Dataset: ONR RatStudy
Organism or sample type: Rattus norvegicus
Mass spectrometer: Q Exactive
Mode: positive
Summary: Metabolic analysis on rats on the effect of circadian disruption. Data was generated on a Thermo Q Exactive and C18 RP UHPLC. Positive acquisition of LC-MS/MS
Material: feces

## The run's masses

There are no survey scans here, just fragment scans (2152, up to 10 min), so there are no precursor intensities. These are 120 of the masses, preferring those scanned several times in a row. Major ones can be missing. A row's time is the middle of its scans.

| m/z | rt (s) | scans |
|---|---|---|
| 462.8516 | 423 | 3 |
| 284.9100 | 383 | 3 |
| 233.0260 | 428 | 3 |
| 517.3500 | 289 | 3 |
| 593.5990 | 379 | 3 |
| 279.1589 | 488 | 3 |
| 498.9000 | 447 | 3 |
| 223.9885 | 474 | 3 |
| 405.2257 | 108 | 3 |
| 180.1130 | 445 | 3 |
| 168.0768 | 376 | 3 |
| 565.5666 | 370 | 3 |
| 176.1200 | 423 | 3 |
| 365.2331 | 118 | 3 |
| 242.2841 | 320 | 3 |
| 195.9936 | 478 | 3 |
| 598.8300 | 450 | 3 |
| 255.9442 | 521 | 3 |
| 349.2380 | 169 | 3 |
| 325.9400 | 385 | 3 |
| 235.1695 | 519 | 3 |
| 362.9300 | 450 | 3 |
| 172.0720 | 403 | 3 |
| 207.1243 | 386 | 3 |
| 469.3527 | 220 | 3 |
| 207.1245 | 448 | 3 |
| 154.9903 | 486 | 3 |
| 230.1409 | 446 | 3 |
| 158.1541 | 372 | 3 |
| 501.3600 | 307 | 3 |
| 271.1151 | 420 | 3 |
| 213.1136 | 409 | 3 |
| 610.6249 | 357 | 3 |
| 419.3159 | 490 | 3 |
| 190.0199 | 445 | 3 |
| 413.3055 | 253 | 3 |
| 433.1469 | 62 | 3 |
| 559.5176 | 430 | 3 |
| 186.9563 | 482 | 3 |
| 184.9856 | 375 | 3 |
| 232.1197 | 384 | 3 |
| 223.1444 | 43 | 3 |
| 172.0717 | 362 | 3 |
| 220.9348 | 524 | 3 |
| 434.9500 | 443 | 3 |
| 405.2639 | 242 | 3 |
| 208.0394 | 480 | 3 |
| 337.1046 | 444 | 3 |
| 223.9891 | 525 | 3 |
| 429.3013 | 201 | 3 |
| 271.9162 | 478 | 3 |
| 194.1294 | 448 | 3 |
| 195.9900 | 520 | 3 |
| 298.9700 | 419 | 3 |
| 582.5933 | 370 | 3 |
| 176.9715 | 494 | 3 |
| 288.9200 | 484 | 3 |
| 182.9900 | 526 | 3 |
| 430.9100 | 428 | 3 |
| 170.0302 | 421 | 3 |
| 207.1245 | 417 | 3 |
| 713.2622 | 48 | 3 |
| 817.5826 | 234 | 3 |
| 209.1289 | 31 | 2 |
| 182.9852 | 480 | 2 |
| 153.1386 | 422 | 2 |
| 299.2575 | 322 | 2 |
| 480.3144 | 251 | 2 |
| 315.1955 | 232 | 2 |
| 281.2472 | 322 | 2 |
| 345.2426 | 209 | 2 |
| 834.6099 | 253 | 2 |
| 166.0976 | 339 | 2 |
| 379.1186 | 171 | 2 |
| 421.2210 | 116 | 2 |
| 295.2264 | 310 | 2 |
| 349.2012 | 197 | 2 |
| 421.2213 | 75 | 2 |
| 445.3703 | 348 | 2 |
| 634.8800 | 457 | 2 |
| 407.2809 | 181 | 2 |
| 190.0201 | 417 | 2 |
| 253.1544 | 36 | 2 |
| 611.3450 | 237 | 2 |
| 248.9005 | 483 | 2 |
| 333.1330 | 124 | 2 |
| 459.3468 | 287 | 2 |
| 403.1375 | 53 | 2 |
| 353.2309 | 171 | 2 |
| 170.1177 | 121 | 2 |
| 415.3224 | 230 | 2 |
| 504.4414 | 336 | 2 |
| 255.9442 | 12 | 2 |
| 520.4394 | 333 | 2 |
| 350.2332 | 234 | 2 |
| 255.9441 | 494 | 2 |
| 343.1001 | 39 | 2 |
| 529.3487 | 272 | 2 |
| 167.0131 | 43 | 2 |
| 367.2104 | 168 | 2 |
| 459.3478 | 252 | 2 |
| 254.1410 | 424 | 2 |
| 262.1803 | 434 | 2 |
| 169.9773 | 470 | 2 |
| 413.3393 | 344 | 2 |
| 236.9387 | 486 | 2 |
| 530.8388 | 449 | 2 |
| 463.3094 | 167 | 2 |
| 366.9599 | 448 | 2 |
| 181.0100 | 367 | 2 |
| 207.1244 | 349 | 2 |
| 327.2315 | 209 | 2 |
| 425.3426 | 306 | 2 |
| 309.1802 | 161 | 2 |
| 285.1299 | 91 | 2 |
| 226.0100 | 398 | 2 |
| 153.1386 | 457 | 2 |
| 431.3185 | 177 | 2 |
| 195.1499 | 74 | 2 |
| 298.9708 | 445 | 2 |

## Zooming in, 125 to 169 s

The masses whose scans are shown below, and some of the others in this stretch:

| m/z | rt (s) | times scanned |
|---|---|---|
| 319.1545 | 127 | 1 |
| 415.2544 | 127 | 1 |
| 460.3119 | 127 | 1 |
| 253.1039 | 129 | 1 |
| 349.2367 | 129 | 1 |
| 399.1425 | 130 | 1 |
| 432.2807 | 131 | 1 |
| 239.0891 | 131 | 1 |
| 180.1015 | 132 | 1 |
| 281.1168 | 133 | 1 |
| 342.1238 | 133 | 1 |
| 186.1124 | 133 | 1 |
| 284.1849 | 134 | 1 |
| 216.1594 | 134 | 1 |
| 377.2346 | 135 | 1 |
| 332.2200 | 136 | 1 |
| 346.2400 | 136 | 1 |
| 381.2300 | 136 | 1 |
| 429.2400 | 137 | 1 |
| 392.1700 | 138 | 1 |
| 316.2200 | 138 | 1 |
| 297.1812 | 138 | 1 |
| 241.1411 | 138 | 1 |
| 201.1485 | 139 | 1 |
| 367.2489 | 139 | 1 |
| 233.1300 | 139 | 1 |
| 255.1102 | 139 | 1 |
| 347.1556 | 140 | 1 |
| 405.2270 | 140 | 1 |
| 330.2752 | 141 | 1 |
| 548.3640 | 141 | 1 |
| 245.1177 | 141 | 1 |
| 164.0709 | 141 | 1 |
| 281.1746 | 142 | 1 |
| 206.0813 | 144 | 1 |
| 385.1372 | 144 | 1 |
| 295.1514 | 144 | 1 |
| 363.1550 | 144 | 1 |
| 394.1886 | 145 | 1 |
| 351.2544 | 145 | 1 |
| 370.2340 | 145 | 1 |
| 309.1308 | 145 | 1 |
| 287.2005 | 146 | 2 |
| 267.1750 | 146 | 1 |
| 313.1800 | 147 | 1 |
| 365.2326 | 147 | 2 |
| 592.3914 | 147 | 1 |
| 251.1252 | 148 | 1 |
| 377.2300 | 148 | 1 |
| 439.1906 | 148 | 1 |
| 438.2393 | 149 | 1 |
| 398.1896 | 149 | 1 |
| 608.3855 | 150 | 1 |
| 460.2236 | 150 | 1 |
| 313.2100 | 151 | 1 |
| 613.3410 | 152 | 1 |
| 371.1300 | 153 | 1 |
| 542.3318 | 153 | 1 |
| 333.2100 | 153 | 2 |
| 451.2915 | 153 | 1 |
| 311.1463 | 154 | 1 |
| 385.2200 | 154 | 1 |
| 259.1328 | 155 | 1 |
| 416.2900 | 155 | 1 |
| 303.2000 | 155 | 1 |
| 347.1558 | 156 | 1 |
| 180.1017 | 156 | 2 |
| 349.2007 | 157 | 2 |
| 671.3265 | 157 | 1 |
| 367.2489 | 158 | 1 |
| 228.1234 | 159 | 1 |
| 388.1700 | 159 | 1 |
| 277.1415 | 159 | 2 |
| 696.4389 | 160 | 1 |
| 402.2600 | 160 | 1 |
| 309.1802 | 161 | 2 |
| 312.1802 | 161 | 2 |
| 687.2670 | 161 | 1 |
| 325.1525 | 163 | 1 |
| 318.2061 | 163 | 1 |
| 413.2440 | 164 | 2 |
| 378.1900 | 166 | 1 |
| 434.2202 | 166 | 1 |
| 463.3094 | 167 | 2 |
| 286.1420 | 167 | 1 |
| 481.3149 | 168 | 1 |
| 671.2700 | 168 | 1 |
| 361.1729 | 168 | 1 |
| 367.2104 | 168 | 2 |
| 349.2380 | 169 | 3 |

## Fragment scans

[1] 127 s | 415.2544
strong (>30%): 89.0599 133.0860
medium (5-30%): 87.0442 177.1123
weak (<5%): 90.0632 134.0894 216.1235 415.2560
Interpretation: Assigned product ions: 177.1123 C8H17O4+, 133.0860 C6H13O3+, 89.0599 C4H9O2+, 87.0442 C4H7O2+. Formula C18H38O10, ion [M+H]+. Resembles Nonaethylene glycol (OCCOCCOCCOCCOCCOCCOCCOCCOCCO) but not peak for peak; possibly an isomer. (Organooxygen compounds)

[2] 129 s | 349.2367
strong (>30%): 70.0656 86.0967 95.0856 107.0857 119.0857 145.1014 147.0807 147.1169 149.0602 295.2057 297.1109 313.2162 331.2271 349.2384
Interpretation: Losses from the precursor: H2O to 331.2271, 2 H2O to 313.2162, 3 H2O to 295.2057. Low-mass fragments fit 147.1169 C11H15+, 119.0857 C9H11+, 107.0857 C8H11+, 95.0856 C7H11+, 86.0967 C5H12N+. Possible markers: 86.0967 (leucine or isoleucine immonium). Formula: undetermined. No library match.

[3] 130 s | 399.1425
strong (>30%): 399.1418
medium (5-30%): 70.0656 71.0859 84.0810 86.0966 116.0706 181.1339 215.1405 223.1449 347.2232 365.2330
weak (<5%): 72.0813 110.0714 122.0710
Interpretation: Low-mass fragments fit 116.0706 C5H10NO2+, 86.0966 C5H12N+, 84.0810 C5H10N+, 71.0859 C5H11+, 70.0656 C4H8N+. Possible markers: 86.0966 (leucine or isoleucine immonium), 84.0810 (lysine or pipecolate immonium), 70.0656 (proline immonium). Formula: undetermined. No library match.

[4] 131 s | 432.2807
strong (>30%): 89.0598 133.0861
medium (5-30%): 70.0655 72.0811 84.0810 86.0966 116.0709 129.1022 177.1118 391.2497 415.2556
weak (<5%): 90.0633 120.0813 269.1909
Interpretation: Comes out with scan 1, and the two masses fit one molecule, C18H38O10, as [M+H]+ there and [M+NH4]+ here. That would make the ion C18H42NO10+.

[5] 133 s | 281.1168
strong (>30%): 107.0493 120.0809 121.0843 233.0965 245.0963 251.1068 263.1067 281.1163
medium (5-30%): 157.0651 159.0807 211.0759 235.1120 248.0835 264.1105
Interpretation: Losses from the precursor: H2O to 263.1067, CH2O to 251.1068, 2 H2O to 245.0963, CH2O2 to 235.1120. Low-mass fragments fit 120.0809 C8H10N+. Possible markers: 120.0809 (phenylalanine immonium). Formula: undetermined. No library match.

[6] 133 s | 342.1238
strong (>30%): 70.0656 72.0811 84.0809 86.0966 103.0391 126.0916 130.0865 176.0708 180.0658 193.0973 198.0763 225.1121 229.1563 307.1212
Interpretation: Best ion formula, uncertain: C12H24NO8S+. A better scan would help confirm this. (p = 0.70)

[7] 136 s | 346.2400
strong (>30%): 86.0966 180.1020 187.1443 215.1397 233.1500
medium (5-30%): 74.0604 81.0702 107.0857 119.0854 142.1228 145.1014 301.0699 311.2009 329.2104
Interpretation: Low-mass fragments fit 145.1014 C11H13+, 119.0854 C9H11+, 107.0857 C8H11+, 86.0966 C5H12N+, 74.0604 C3H8NO+. Possible markers: 86.0966 (leucine or isoleucine immonium). Formula: undetermined. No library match.

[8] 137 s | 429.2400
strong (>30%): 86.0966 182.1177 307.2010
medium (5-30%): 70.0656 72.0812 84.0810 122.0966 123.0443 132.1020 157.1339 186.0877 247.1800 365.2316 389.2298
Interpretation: Low-mass fragments fit 122.0966 C8H12N+, 86.0966 C5H12N+, 84.0810 C5H10N+, 72.0812 C4H10N+, 70.0656 C4H8N+. Possible markers: 86.0966 (leucine or isoleucine immonium), 70.0656 (proline immonium). Candidate ion formulas, none certain: C24H33N2O5+ 0.17. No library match.

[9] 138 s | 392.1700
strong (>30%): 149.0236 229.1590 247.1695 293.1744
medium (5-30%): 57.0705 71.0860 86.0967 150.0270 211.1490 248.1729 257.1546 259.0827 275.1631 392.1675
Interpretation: Best ion formula, uncertain: C20H26NO7+. The call may need more than this one scan. (p = 0.60)

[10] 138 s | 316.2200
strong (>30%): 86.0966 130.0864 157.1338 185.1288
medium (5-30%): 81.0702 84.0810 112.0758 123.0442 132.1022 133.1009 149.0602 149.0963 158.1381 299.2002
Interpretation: Low-mass fragments fit 86.0966 C5H12N+, 84.0810 C5H10N+, 81.0702 C6H9+. Possible markers: 86.0966 (leucine or isoleucine immonium). Formula: undetermined. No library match.

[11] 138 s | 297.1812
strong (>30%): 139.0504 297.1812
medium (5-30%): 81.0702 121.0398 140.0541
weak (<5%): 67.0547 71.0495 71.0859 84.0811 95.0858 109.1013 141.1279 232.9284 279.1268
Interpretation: Low-mass fragments fit 81.0702 C6H9+. Candidate ion formulas, none certain: C15H25N2O4+ 0.24. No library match.

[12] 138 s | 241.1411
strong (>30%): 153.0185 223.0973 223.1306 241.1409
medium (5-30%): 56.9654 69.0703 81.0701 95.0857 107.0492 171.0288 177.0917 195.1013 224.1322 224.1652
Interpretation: Losses from the precursor: H2O to 223.1306. Low-mass fragments fit 69.0703 C5H9+. Formula: undetermined. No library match.

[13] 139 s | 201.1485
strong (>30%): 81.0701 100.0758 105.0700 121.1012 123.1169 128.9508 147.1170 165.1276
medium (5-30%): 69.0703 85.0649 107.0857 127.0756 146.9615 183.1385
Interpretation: Losses from the precursor: H2O to 183.1385, 2 H2O to 165.1276, 3 H2O to 147.1170. Assigned ions: 165.1276 C11H17O+, 147.1170 C11H15+, 123.1169 C9H15+, 121.1012 C9H13+, 105.0700 C8H9+, 81.0701 C6H9+. Likely formula C11H20O3 ([M+H]+, ion C11H21O3+). (p = 0.82)

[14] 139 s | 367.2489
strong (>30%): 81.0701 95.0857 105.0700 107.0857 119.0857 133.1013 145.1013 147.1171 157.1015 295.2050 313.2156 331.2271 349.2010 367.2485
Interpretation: Losses from the precursor: 2 H2O to 331.2271, 3 H2O to 313.2156. Low-mass fragments fit 147.1171 C11H15+, 145.1013 C11H13+, 133.1013 C10H13+, 107.0857 C8H11+, 95.0857 C7H11+. Formula: undetermined. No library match.

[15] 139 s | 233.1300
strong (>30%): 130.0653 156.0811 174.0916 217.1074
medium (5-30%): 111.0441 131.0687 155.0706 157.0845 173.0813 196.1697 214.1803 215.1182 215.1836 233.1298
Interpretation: Peaks explained: 174.0916 C11H12NO+, 156.0811 C11H10N+, 130.0653 C9H8N+. Best ion formula, uncertain: C13H17N2O2+. (p = 0.62).
Chance of each structure for C13H16N2O2 [M+H]+:
N-acetyl-l-tryptophanol, CC(=O)NC(CO)Cc1c[nH]c2ccccc12, p=0.26
other, p=0.74

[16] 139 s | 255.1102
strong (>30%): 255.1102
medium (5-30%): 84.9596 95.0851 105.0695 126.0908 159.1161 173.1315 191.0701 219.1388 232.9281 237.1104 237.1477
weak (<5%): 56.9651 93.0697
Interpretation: Likely formula C13H16N2O2 ([M+Na]+, ion C13H16N2NaO2+). This ion alone may not settle the call. (p = 0.81)

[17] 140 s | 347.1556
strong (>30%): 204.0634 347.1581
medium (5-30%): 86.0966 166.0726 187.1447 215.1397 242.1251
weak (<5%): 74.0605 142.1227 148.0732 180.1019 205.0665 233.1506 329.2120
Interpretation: Low-mass fragments fit 86.0966 C5H12N+, 74.0605 C3H8NO+. Possible markers: 86.0966 (leucine or isoleucine immonium). Formula: undetermined. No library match.

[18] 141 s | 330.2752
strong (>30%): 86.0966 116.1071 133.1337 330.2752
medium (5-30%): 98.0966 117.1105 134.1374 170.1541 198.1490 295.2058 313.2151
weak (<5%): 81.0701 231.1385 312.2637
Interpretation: Peaks explained: 198.1490 C11H20NO2+, 170.1541 C10H20NO+, 133.1337 C6H17N2O+, 116.1071 C6H14NO+, 98.0966 C6H12N+, 86.0966 C5H12N+. Likely formula C17H35N3O3 ([M+H]+, ion C17H36N3O3+). (p = 0.96) Likely class: Carboxylic acids and derivatives.

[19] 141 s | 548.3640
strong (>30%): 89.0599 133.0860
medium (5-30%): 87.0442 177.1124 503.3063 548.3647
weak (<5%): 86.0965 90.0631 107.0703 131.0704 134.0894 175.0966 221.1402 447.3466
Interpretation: Assigned product ions: 177.1124 C8H17O4+, 133.0860 C6H13O3+, 89.0599 C4H9O2+. Likely formula C24H50O12 ([M+NH4]+, ion C24H54NO12+). (p = 0.94). Likely class: Organooxygen compounds.
Chance of each structure for C24H50O12 [M+NH4]+:
CCOCCOCCOCCOCCOCCOCCOCCOCCOCCOCCOCCO (in silico), p=0.13
other, p=0.87

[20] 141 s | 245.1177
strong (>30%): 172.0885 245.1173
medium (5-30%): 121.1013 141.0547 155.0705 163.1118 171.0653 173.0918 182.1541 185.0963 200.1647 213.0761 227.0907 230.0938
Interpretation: Fragment formulas: 185.0963 C13H13O+, 163.1118 C11H15O+, 155.0705 C8H11O3+, 141.0547 C7H9O3+, 121.1013 C9H13+. Likely formula C15H16O3 ([M+H]+, ion C15H17O3+). (p = 0.94)

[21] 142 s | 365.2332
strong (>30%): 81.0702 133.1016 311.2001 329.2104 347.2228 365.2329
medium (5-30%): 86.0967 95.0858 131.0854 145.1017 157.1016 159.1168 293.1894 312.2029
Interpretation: Losses from the precursor: H2O to 347.2228, 2 H2O to 329.2104, 3 H2O to 311.2001. Low-mass fragments fit 157.1016 C12H13+, 133.1016 C10H13+, 131.0854 C10H11+, 95.0858 C7H11+, 81.0702 C6H9+. Formula: undetermined. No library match.

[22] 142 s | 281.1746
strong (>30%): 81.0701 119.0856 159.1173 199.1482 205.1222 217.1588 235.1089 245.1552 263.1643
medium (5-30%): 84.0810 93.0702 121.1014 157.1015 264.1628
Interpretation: Fragments: 263.1643 C16H23O3+, 205.1222 C13H17O2+. Formula C16H24O4 ([M+H]+), rings plus double bonds: 5. No structure assigned.

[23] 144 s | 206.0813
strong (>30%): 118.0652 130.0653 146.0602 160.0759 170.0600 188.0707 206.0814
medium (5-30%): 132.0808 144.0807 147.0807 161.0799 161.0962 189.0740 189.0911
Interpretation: [M+H]+, C11H11NO3, O=C(O)C(O)Cc1c[nH]c2ccccc12, Indolelactic acid [level 2]

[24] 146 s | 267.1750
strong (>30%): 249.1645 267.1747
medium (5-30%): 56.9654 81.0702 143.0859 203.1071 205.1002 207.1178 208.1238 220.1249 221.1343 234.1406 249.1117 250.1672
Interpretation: Fragment formulas: 249.1645 C19H21+, 221.1343 C17H17+, 207.1178 C16H15+, 205.1002 C16H13+. Ion formula C19H23O+; adduct and structure open. (p = 0.99)

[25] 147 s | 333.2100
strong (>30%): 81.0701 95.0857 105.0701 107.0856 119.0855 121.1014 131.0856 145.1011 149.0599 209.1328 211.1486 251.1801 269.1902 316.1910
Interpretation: Low-mass fragments fit 145.1011 C11H13+, 131.0856 C10H11+, 107.0856 C8H11+, 95.0857 C7H11+, 81.0701 C6H9+. Formula: undetermined. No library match.

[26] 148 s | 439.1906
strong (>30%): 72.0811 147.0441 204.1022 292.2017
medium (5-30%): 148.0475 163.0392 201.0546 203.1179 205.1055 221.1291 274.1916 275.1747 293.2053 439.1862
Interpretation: Low-mass fragments fit 72.0811 C4H10N+. Candidate ion formulas, none certain: C21H31N2O6S+ 0.10. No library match.

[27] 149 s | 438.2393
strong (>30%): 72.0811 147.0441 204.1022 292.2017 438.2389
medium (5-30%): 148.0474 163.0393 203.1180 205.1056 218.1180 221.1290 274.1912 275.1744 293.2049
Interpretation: Fragments: 204.1022 C12H14NO2+, 147.0441 C9H7O2+. [M+H]+ of Dicoumaroyl Spermidine (C25H31N3O4); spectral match. C(=Cc1ccc(O)cc1)C(=O)NCCCNCCCCNC(=O)C=Cc1ccc(O)cc1

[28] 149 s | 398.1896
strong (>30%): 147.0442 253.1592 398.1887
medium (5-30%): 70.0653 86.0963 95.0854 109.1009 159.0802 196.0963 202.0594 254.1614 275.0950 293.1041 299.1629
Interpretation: Low-mass fragments fit 109.1009 C8H13+, 95.0854 C7H11+, 86.0963 C5H12N+, 70.0653 C4H8N+. Possible markers: 86.0963 (leucine or isoleucine immonium), 70.0653 (proline immonium). Formula: undetermined. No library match.

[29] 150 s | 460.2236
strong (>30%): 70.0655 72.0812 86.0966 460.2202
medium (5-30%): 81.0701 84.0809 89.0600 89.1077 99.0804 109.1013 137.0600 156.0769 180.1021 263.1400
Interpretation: Comes out with scan 27, and the two masses fit one molecule, C25H31N3O4, as [M+H]+ there and [M+Na]+ here. That would make the ion C25H31N3NaO4+.
Chance of each structure for C25H31N3O4 [M+Na]+:
Dicoumaroyl Spermidine, O=C(C=Cc1ccc(O)cc1)NCCCCNCCCNC(=O)C=Cc1ccc(O)cc1, p=0.10
O=C1CC(c2ccc(O)cc2)NCCCN(C(=O)C=Cc2ccc(O)cc2)CCCCN1, p=0.09
Lunarine, O=C1CCC23C=CC(=O)NCCCCNCCCNC(=O)C=Cc4ccc(c2c4)OC3C1, p=0.06
other, p=0.75

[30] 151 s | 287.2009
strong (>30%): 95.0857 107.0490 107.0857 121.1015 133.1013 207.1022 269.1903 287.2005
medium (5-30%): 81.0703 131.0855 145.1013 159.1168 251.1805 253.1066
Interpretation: Losses from the precursor: H2O to 269.1903, 2 H2O to 251.1805. Low-mass fragments fit 133.1013 C10H13+, 131.0855 C10H11+, 121.1015 C9H13+, 107.0857 C8H11+, 95.0857 C7H11+. Formula: undetermined. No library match.

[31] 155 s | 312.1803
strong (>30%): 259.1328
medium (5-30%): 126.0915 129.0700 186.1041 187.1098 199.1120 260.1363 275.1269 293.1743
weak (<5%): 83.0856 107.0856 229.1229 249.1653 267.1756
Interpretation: Best ion formula, uncertain: C16H26NO5+. A better scan would help confirm this. (p = 0.77)

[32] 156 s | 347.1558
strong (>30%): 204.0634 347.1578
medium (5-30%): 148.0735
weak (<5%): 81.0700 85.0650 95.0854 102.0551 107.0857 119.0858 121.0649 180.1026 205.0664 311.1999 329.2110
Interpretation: Low-mass fragments fit 119.0858 C9H11+, 107.0857 C8H11+, 102.0551 C4H8NO2+, 95.0854 C7H11+, 81.0700 C6H9+. Formula: undetermined. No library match.

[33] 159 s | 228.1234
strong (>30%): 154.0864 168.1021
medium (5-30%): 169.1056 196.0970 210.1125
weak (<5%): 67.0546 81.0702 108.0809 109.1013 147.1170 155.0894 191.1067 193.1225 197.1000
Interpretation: Peaks explained: 210.1125 C11H16NO3+, 196.0970 C10H14NO3+, 168.1021 C9H14NO2+, 154.0864 C8H12NO2+, 109.1013 C8H13+, 108.0809 C7H10N+. Ion formula C11H18NO4+; adduct and structure open. (p = 1.00)

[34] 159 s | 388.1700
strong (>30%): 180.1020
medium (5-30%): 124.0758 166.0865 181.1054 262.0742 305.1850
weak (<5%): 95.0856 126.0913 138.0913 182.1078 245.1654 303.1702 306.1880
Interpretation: Candidate ion formulas, none certain: C20H26N3O3S+ 0.10. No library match.

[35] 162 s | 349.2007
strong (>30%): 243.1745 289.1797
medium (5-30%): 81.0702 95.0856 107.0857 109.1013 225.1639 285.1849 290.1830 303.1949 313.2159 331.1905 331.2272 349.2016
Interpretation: Losses from the precursor: H2O to 331.1905, CH2O2 to 303.1949, C2H4O2 to 289.1797, CH2O2 + H2O to 285.1849. Assigned ions: 289.1797 C18H25O3+, 243.1745 C17H23O+, 225.1639 C17H21+. Likely formula C20H28O5 ([M+H]+, ion C20H29O5+). (p = 0.86).
Chance of each structure for C20H28O5 [M+H]+:
CC(=O)OC1CCC2(C)C(C1)CC1OC3OC(=O)C4(C)CCC2C1C34, p=0.05
Gibberellin A53, C=C1CC23CC1(O)CCC2C1(C)CCCC(C)(C(=O)O)C1C3C(=O)O, p=0.05
other, p=0.90

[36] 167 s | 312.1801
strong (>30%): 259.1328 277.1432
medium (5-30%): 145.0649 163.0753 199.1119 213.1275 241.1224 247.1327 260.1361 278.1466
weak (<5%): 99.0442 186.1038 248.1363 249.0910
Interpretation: Losses from the precursor: H2O + NH3 to 277.1432. Assigned ions: 277.1432 C16H21O4+, 259.1328 C16H19O3+, 247.1327 C15H19O3+, 199.1119 C14H15O+. Best ion formula, uncertain: C16H26NO5+. (p = 0.54)

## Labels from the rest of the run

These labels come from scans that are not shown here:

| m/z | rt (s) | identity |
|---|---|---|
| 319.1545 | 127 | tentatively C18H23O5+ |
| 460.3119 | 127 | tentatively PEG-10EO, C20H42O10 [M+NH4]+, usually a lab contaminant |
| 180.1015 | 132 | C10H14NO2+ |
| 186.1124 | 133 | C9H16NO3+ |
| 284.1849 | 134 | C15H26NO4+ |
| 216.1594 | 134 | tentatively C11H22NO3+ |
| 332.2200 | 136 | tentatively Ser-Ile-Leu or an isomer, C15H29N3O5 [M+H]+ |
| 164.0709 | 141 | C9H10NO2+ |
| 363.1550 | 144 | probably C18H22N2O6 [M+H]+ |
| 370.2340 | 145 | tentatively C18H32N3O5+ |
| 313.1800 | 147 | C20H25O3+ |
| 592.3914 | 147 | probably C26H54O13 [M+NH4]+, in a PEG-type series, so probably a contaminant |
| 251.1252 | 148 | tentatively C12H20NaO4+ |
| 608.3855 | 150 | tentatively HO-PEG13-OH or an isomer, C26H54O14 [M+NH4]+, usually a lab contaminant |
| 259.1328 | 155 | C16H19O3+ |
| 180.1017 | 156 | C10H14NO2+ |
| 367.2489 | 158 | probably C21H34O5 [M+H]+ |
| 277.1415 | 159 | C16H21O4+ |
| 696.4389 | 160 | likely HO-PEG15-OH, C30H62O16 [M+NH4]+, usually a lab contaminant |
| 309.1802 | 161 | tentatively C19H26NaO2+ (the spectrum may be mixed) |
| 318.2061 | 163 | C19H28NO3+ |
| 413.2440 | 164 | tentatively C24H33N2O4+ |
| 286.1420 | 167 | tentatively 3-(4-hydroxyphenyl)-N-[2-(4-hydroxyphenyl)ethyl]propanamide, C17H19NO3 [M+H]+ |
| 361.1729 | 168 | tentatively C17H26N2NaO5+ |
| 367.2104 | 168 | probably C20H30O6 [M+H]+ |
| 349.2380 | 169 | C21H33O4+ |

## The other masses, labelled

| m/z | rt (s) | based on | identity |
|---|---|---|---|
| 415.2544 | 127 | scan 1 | tentatively Nonaethylene glycol or an isomer, C18H38O10 [M+H]+, usually a lab contaminant |
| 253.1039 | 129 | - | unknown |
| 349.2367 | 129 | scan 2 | unknown |
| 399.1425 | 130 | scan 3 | unknown |
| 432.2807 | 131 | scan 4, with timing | probably [M+NH4]+ of the molecule that gives 415.2544 (tentatively Nonaethylene glycol or an isomer), usually a lab contaminant |
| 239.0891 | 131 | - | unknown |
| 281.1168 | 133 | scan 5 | unknown |
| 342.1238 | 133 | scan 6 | tentatively C12H24NO8S+ |
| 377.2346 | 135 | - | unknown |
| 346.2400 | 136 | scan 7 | unknown |
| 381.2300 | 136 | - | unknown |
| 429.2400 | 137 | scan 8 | unknown |
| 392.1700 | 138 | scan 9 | tentatively C20H26NO7+ |
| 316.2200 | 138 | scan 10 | unknown |
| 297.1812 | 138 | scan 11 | unknown |
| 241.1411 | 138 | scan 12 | unknown |
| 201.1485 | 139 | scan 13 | probably C11H20O3 [M+H]+ |
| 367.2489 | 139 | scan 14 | unknown |
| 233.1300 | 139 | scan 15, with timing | probably [M+H]+ of the molecule that gives 255.1102 (C13H16N2O2) |
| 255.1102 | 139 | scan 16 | probably C13H16N2O2 [M+Na]+ |
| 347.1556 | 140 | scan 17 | unknown |
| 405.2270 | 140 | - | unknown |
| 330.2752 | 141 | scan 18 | probably C17H35N3O3 [M+H]+ |
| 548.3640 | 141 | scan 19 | probably C24H50O12 [M+NH4]+, in a PEG-type series, so probably a contaminant |
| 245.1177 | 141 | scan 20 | probably C15H16O3 [M+H]+ |
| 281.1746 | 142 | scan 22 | probably C16H24O4 [M+H]+ |
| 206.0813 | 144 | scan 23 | putatively Indolelactic acid, C11H11NO3 [M+H]+ |
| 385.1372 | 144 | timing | probably [M+Na]+ of the molecule that gives 363.1550 (C18H22N2O6) |
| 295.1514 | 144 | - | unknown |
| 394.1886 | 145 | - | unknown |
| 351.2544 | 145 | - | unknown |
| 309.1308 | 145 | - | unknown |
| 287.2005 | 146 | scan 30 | unknown |
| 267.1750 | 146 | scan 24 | C19H23O+ |
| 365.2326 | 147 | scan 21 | unknown |
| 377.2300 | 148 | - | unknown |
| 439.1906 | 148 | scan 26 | unknown |
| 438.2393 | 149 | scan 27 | putatively Dicoumaroyl Spermidine, C25H31N3O4 [M+H]+ |
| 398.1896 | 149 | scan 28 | unknown |
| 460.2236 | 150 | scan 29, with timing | probably [M+Na]+ of the molecule that gives 438.2393 (putatively Dicoumaroyl Spermidine) |
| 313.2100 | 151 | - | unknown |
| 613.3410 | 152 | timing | probably [M+Na]+ of the molecule that gives 608.3855 (tentatively HO-PEG13-OH or an isomer), usually a lab contaminant |
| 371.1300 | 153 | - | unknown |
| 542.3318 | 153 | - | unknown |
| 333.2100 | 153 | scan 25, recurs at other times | unknown (perhaps background, or a peak's tail) |
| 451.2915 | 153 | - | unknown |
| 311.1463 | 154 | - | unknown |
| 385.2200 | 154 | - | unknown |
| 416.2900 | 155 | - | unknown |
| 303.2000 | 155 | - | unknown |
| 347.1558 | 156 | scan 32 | unknown |
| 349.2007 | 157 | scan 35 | probably C20H28O5 [M+H]+ |
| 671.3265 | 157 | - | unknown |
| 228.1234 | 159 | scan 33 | C11H18NO4+ |
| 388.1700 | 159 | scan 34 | unknown |
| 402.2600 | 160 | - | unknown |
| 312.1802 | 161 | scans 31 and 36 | tentatively C16H26NO5+ |
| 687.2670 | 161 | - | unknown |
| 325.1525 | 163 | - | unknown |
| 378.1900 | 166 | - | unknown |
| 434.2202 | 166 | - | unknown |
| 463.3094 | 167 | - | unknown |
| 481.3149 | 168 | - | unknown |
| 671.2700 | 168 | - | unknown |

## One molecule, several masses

- At 127 s, 2 masses probably come from one molecule, tentatively Nonaethylene glycol or an isomer (C18H38O10), usually a lab contaminant: 415.2544 [M+H]+ and 432.2807 [M+NH4]+.
- At 139 s, 2 masses probably come from one molecule, C13H16N2O2: 255.1102 [M+Na]+ and 233.1300 [M+H]+.
- At 144 s, 2 masses probably come from one molecule, C18H22N2O6: 363.1550 [M+H]+ and 385.1372 [M+Na]+.
- At 149 s, 2 masses probably come from one molecule, putatively Dicoumaroyl Spermidine (C25H31N3O4): 438.2393 [M+H]+ and 460.2236 [M+Na]+.
- At 150 s, 2 masses probably come from one molecule, tentatively HO-PEG13-OH or an isomer (C26H54O14), usually a lab contaminant: 608.3855 [M+NH4]+ and 613.3410 [M+Na]+.